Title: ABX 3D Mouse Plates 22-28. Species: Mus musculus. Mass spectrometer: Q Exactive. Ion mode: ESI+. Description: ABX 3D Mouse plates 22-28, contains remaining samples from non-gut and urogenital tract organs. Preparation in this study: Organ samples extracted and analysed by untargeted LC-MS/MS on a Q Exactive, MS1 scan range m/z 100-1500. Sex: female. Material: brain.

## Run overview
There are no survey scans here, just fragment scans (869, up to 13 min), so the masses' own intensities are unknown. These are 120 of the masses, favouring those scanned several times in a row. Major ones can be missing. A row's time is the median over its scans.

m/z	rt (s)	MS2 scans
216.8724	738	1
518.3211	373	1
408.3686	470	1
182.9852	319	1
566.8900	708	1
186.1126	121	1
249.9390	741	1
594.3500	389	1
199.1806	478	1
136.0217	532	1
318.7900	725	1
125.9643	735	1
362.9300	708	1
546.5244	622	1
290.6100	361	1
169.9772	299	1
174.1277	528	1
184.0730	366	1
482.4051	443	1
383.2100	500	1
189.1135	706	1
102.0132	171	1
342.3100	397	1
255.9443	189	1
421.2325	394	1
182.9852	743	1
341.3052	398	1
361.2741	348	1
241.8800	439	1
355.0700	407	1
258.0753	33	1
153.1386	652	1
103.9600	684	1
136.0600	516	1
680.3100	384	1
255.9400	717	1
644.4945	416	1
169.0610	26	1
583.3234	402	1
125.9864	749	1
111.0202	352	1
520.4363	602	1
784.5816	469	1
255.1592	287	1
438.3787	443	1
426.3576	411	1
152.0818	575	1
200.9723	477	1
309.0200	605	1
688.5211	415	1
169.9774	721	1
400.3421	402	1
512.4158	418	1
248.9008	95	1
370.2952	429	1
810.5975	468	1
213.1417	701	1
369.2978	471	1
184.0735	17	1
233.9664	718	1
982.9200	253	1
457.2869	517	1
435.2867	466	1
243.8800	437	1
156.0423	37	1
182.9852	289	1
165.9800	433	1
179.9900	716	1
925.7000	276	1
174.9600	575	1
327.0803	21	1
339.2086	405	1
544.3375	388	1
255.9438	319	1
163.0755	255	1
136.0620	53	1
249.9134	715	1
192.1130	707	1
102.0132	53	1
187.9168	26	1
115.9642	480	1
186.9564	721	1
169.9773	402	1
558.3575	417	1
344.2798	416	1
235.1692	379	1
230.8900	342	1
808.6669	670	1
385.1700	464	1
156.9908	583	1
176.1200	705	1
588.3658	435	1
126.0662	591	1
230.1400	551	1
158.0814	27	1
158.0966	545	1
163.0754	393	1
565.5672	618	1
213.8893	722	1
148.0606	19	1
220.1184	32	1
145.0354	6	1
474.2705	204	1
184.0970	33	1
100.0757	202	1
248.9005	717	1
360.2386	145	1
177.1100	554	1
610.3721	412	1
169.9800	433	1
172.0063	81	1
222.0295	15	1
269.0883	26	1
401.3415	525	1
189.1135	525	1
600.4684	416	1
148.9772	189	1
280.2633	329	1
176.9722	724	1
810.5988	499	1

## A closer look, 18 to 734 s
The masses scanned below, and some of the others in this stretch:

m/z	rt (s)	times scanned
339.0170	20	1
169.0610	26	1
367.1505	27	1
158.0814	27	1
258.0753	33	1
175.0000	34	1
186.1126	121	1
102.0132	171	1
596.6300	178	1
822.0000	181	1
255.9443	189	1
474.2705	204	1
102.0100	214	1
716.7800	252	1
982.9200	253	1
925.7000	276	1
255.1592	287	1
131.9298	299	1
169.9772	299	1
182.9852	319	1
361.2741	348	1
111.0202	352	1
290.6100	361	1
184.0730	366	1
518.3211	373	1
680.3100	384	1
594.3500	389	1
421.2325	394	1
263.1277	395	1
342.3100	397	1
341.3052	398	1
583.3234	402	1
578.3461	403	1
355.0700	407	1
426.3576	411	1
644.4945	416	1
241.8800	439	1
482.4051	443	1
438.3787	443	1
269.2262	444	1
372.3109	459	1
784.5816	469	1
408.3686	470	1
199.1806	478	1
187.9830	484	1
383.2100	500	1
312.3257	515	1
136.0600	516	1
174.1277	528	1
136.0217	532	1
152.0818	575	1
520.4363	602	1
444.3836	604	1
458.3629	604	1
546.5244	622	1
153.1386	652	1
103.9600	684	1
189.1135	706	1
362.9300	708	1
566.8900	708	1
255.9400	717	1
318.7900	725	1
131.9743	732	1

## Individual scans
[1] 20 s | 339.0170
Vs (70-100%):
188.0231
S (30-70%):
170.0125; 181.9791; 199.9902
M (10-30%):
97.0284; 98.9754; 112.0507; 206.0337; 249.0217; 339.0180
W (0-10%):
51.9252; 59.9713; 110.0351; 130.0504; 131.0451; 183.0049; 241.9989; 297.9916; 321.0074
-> By mass alone: 130.0504 C5H8NO3+, 112.0507 C4H6N3O+, 110.0351 C4H4N3O+, 97.0284 C5H5O2+.

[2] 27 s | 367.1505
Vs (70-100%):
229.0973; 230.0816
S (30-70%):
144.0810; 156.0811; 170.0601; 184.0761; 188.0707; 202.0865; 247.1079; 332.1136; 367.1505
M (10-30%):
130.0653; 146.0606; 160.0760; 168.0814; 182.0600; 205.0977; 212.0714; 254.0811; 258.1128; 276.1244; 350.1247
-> Tentative: 1-beta-D-Glucopyranosyl-L-tryptophan (C17H22N2O7, [M+H]+), NC(Cc1cn(C2OC(CO)C(O)C(O)C2O)c2ccccc12)C(=O)O, or a close isomer.
Peak assignments: 130.0653 = C9H8N+ | 144.0810 = C10H10N+ | 146.0606 = C9H8NO+ | 156.0811 = C11H10N+ | 160.0760 = C10H10NO+ | 168.0814 = C12H10N+ | 170.0601 = C11H8NO+ | 182.0600 = C12H8NO+ | 184.0761 = C12H10NO+ | 188.0707 = C11H10NO2+ | 202.0865 = C12H12NO2+ | 229.0973 = C13H13N2O2+ | 230.0816 = C13H12NO3+ | 258.1128 = C15H16NO3+ | 276.1244 = C15H18NO4+ (C2H5NO3 lost) | 332.1136 = C17H18NO6+ (H2O + NH3 lost) | 367.1505 = precursor

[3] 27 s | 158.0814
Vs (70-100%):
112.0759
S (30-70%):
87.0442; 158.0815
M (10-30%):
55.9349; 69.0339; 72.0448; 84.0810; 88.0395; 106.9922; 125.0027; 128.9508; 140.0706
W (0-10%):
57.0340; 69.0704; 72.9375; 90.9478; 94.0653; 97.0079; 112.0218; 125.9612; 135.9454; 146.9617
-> Composition C7H12NO3+; not identified further. Confidence 0.94.
Peak assignments: 57.0340 = C3H5O+ | 69.0339 = C4H5O+ (C3H7NO2 lost) | 69.0704 = C5H9+ (C2H3NO3 lost) | 72.0448 = C3H6NO+ (C4H6O2 lost) | 84.0810 = C5H10N+ (C2H2O3 lost) | 87.0442 = C4H7O2+ (C3H5NO lost) | 88.0395 = C3H6NO2+ (C4H6O lost) | 94.0653 = C6H8N+ (CH2O2 + H2O lost) | 112.0759 = C6H10NO+ (CH2O2 lost) | 140.0706 = C7H10NO2+ (H2O lost) | 158.0815 = precursor

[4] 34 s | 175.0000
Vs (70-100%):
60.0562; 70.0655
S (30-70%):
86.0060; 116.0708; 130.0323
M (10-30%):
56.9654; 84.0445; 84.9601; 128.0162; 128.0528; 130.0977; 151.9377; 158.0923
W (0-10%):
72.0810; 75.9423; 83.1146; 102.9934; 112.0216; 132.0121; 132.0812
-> Not annotated.

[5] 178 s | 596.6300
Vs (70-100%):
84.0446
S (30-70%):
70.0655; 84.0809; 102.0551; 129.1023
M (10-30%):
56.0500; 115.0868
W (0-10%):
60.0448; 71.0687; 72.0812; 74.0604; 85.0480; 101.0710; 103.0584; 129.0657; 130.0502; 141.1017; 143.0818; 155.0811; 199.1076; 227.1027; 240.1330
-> By mass alone: 143.0818 C6H11N2O2+, 129.1023 C6H13N2O+, 115.0868 C5H11N2O+, 102.0551 C4H8NO2+, 101.0710 C4H9N2O+, 84.0809 C5H10N+, 84.0446 C4H6NO+, 74.0604 C3H8NO+, 70.0655 C4H8N+, 56.0500 C3H6N+.

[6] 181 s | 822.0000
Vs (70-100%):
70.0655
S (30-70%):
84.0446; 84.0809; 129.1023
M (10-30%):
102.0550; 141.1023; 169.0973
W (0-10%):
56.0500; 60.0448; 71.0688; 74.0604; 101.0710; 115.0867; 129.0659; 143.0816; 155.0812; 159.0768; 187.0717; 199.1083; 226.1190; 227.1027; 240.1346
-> By mass alone: 169.0973 C8H13N2O2+, 141.1023 C7H13N2O+, 129.1023 C6H13N2O+, 115.0867 C5H11N2O+, 102.0550 C4H8NO2+, 101.0710 C4H9N2O+, 84.0809 C5H10N+, 84.0446 C4H6NO+, 70.0655 C4H8N+, 56.0500 C3H6N+.

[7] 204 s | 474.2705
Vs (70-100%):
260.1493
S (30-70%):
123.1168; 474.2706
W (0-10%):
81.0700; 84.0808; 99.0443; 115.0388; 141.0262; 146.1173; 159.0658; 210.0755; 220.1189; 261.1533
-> Ion C23H40NO9+, likely [M+H]+ of C23H39NO9; structure open. Confidence 0.93.
Peak assignments: 81.0700 = C6H9+ | 84.0808 = C5H10N+ | 99.0443 = C5H7O2+ | 115.0388 = C5H7O3+ | 123.1168 = C9H15+ | 146.1173 = C7H16NO2+ | 159.0658 = C7H11O4+ | 220.1189 = C9H18NO5+ | 260.1493 = C12H22NO5+ | 474.2706 = precursor
Ranked candidates for C23H39NO9 [M+H]+: COC(=O)CCC(=O)OCCOCCN1C(C)(C)CC(OC(=O)CCC(=O)OC)CC1(C)C (in silico), p=0.22 | other, p=0.78

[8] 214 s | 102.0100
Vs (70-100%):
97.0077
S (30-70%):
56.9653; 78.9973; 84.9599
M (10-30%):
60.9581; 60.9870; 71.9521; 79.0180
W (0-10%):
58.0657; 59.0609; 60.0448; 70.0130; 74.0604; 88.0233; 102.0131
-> Likely calcium adduct ion: CaCH6N2O+. Confidence 0.52.

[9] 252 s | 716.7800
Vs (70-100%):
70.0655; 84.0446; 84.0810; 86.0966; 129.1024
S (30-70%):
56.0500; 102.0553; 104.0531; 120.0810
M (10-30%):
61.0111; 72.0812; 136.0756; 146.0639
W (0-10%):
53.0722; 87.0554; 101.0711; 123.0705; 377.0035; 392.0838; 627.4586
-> By mass alone: 136.0756 C8H10NO+, 129.1024 C6H13N2O+, 120.0810 C8H10N+, 102.0553 C4H8NO2+, 101.0711 C4H9N2O+, 87.0554 C3H7N2O+, 86.0966 C5H12N+, 84.0810 C5H10N+, 84.0446 C4H6NO+, 72.0812 C4H10N+, 70.0655 C4H8N+, 56.0500 C3H6N+.

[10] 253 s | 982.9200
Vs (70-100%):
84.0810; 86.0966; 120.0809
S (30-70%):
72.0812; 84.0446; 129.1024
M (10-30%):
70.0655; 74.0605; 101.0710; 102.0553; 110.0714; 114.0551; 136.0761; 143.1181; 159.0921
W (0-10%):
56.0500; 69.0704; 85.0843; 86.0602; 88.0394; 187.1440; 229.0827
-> By mass alone: 159.0921 C10H11N2+, 143.1181 C7H15N2O+, 136.0761 C8H10NO+, 129.1024 C6H13N2O+, 120.0809 C8H10N+, 114.0551 C5H8NO2+, 110.0714 C5H8N3+, 102.0553 C4H8NO2+, 101.0710 C4H9N2O+, 88.0394 C3H6NO2+, 86.0966 C5H12N+, 84.0810 C5H10N+, 84.0446 C4H6NO+, 74.0605 C3H8NO+, 72.0812 C4H10N+, 70.0655 C4H8N+, 69.0704 C5H9+, 56.0500 C3H6N+.

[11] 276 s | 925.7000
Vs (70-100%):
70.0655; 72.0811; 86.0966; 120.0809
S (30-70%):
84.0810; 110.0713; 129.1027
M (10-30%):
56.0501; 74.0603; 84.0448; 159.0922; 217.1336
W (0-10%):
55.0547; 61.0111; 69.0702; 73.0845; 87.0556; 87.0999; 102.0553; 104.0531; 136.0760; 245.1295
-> By mass alone: 159.0922 C10H11N2+, 129.1027 C6H13N2O+, 120.0809 C8H10N+, 110.0713 C5H8N3+, 102.0553 C4H8NO2+, 86.0966 C5H12N+, 84.0810 C5H10N+, 84.0448 C4H6NO+, 74.0603 C3H8NO+, 72.0811 C4H10N+, 70.0655 C4H8N+, 69.0702 C5H9+, 56.0501 C3H6N+, 55.0547 C4H7+.

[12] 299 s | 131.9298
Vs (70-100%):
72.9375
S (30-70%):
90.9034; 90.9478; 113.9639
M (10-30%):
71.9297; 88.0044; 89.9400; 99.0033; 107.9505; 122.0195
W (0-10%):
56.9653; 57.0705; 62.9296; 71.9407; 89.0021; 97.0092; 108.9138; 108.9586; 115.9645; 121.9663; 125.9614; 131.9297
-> Reads as inorganic or metal-containing ion. Confidence 0.80.

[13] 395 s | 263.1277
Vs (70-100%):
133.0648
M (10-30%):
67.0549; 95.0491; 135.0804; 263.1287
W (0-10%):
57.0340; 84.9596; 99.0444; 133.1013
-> Composition C15H19O4+; not identified further. Confidence 1.00.
Peak assignments: 57.0340 = C3H5O+ | 67.0549 = C5H7+ | 95.0491 = C6H7O+ | 99.0444 = C5H7O2+ | 133.0648 = C9H9O+ | 133.1013 = C10H13+ | 135.0804 = C9H11O+ | 263.1287 = precursor

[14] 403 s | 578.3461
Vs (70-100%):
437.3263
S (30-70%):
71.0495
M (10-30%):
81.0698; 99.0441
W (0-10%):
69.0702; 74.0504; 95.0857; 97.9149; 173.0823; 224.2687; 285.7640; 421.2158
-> Composition C28H53NO9P+; not identified further. Confidence 0.99.
Peak assignments: 69.0702 = C5H9+ | 71.0495 = C4H7O+ | 81.0698 = C6H9+ | 95.0857 = C7H11+ | 99.0441 = C5H7O2+ | 437.3263 = C26H45O5+

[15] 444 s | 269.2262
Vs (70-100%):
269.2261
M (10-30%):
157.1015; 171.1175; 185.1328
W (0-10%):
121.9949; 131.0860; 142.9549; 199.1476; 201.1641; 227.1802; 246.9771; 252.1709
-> Composition C20H29+; not identified further. Confidence 1.00.
Peak assignments: 131.0860 = C10H11+ | 157.1015 = C12H13+ | 171.1175 = C13H15+ (C7H14 lost) | 185.1328 = C14H17+ (C6H12 lost) | 199.1476 = C15H19+ (C5H10 lost) | 201.1641 = C15H21+ (C5H8 lost) | 227.1802 = C17H23+ (C3H6 lost) | 269.2261 = precursor

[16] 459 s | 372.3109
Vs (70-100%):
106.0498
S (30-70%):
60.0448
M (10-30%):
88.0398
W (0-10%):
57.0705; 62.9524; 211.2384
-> Composition C21H42NO4+; not identified further. Confidence 1.00.
Peak assignments: 57.0705 = C4H9+ | 60.0448 = C2H6NO+ | 88.0398 = C3H6NO2+ | 106.0498 = C3H8NO3+

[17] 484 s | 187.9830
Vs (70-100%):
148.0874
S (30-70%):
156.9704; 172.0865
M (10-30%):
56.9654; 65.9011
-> Unknown.

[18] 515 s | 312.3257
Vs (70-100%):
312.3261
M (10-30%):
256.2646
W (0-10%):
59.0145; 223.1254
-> Composition C20H42NO+; not identified further. Confidence 0.95.
Peak assignments: 256.2646 = C16H34NO+ (C4H8 lost) | 312.3261 = precursor
Ranked candidates for C20H41NO [M+H]+: N-tert-butylhexadecanamide, CCCCCCCCCCCCCCCC(=O)NC(C)(C)C, p=0.12 | Palmitamide, N-isobutyl-, CCCCCCCCCCCCCCCC(=O)NCC(C)C, p=0.08 | N-butylhexadecanamide, CCCCCCCCCCCCCCCC(=O)NCCCC, p=0.04 | other, p=0.76

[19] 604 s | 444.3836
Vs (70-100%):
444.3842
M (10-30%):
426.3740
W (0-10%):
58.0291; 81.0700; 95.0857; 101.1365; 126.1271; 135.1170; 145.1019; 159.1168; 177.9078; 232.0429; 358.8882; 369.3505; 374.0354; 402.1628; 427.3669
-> Composition C29H50NO2+; not identified further. Confidence 0.99.
Peak assignments: 58.0291 = C2H4NO+ | 81.0700 = C6H9+ | 95.0857 = C7H11+ | 126.1271 = C8H16N+ | 135.1170 = C10H15+ | 145.1019 = C11H13+ | 159.1168 = C12H15+ | 426.3740 = C29H48NO+ (H2O lost) | 444.3842 = precursor

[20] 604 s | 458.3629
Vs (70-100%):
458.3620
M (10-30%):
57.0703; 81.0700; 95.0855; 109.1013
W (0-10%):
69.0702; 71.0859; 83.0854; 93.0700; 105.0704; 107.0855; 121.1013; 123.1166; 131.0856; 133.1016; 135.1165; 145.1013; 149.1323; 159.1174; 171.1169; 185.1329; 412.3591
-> Composition C29H48NO3+; not identified further. Confidence 0.96.
Peak assignments: 57.0703 = C4H9+ | 69.0702 = C5H9+ | 71.0859 = C5H11+ | 81.0700 = C6H9+ | 83.0854 = C6H11+ | 93.0700 = C7H9+ | 95.0855 = C7H11+ | 105.0704 = C8H9+ | 107.0855 = C8H11+ | 109.1013 = C8H13+ | 121.1013 = C9H13+ | 123.1166 = C9H15+ | 131.0856 = C10H11+ | 133.1016 = C10H13+ | 135.1165 = C10H15+ | 145.1013 = C11H13+ | 149.1323 = C11H17+ | 159.1174 = C12H15+ | 171.1169 = C13H15+ | 185.1329 = C14H17+ | 412.3591 = C28H46NO+ (CH2O2 lost) | 458.3620 = precursor

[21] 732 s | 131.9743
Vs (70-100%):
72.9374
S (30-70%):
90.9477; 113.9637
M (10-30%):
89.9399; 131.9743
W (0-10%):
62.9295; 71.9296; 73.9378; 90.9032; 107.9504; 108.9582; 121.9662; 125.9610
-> Reads as inorganic or metal-containing ion. Confidence 0.80.

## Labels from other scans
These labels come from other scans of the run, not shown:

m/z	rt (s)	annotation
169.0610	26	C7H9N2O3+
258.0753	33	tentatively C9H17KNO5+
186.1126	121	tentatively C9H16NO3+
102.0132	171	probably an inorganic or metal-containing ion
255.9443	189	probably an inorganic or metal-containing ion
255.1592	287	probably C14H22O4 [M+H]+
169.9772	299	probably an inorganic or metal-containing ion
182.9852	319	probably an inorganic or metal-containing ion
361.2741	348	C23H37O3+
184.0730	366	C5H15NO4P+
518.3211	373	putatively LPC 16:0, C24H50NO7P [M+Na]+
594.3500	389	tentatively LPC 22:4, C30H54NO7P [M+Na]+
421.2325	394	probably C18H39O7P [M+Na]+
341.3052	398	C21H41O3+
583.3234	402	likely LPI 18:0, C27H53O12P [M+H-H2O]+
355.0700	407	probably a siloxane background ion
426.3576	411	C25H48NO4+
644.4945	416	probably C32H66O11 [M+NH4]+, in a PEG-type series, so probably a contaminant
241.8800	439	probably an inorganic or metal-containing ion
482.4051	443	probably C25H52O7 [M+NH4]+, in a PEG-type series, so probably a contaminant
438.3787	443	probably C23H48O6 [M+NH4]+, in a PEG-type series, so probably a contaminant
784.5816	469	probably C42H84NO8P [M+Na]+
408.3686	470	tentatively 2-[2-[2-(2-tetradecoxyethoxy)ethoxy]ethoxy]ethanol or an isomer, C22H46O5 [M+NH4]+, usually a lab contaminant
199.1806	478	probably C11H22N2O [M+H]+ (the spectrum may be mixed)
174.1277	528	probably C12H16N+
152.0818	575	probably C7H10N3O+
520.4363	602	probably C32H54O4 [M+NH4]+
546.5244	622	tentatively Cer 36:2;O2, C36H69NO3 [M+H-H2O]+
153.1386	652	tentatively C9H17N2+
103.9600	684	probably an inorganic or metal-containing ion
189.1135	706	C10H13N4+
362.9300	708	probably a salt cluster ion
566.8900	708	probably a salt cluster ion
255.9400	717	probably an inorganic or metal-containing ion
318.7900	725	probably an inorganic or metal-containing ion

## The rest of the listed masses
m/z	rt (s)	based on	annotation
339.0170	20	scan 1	not assigned
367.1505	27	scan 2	tentatively 1-beta-D-Glucopyranosyl-L-tryptophan or an isomer, C17H22N2O7 [M+H]+
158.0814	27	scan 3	C7H12NO3+
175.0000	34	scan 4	not assigned
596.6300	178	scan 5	not assigned
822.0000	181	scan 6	not assigned
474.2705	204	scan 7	probably C23H39NO9 [M+H]+
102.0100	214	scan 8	probably a calcium adduct ion
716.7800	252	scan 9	not assigned
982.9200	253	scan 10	not assigned
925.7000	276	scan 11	not assigned
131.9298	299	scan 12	probably an inorganic or metal-containing ion
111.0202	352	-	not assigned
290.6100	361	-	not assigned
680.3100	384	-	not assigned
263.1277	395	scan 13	C15H19O4+
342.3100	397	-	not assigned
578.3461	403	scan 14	C28H53NO9P+
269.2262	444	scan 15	C20H29+
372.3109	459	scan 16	C21H42NO4+
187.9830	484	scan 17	not assigned
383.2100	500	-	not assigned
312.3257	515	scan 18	C20H42NO+
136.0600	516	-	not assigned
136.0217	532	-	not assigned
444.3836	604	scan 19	C29H50NO2+
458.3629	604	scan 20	C29H48NO3+
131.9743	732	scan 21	probably an inorganic or metal-containing ion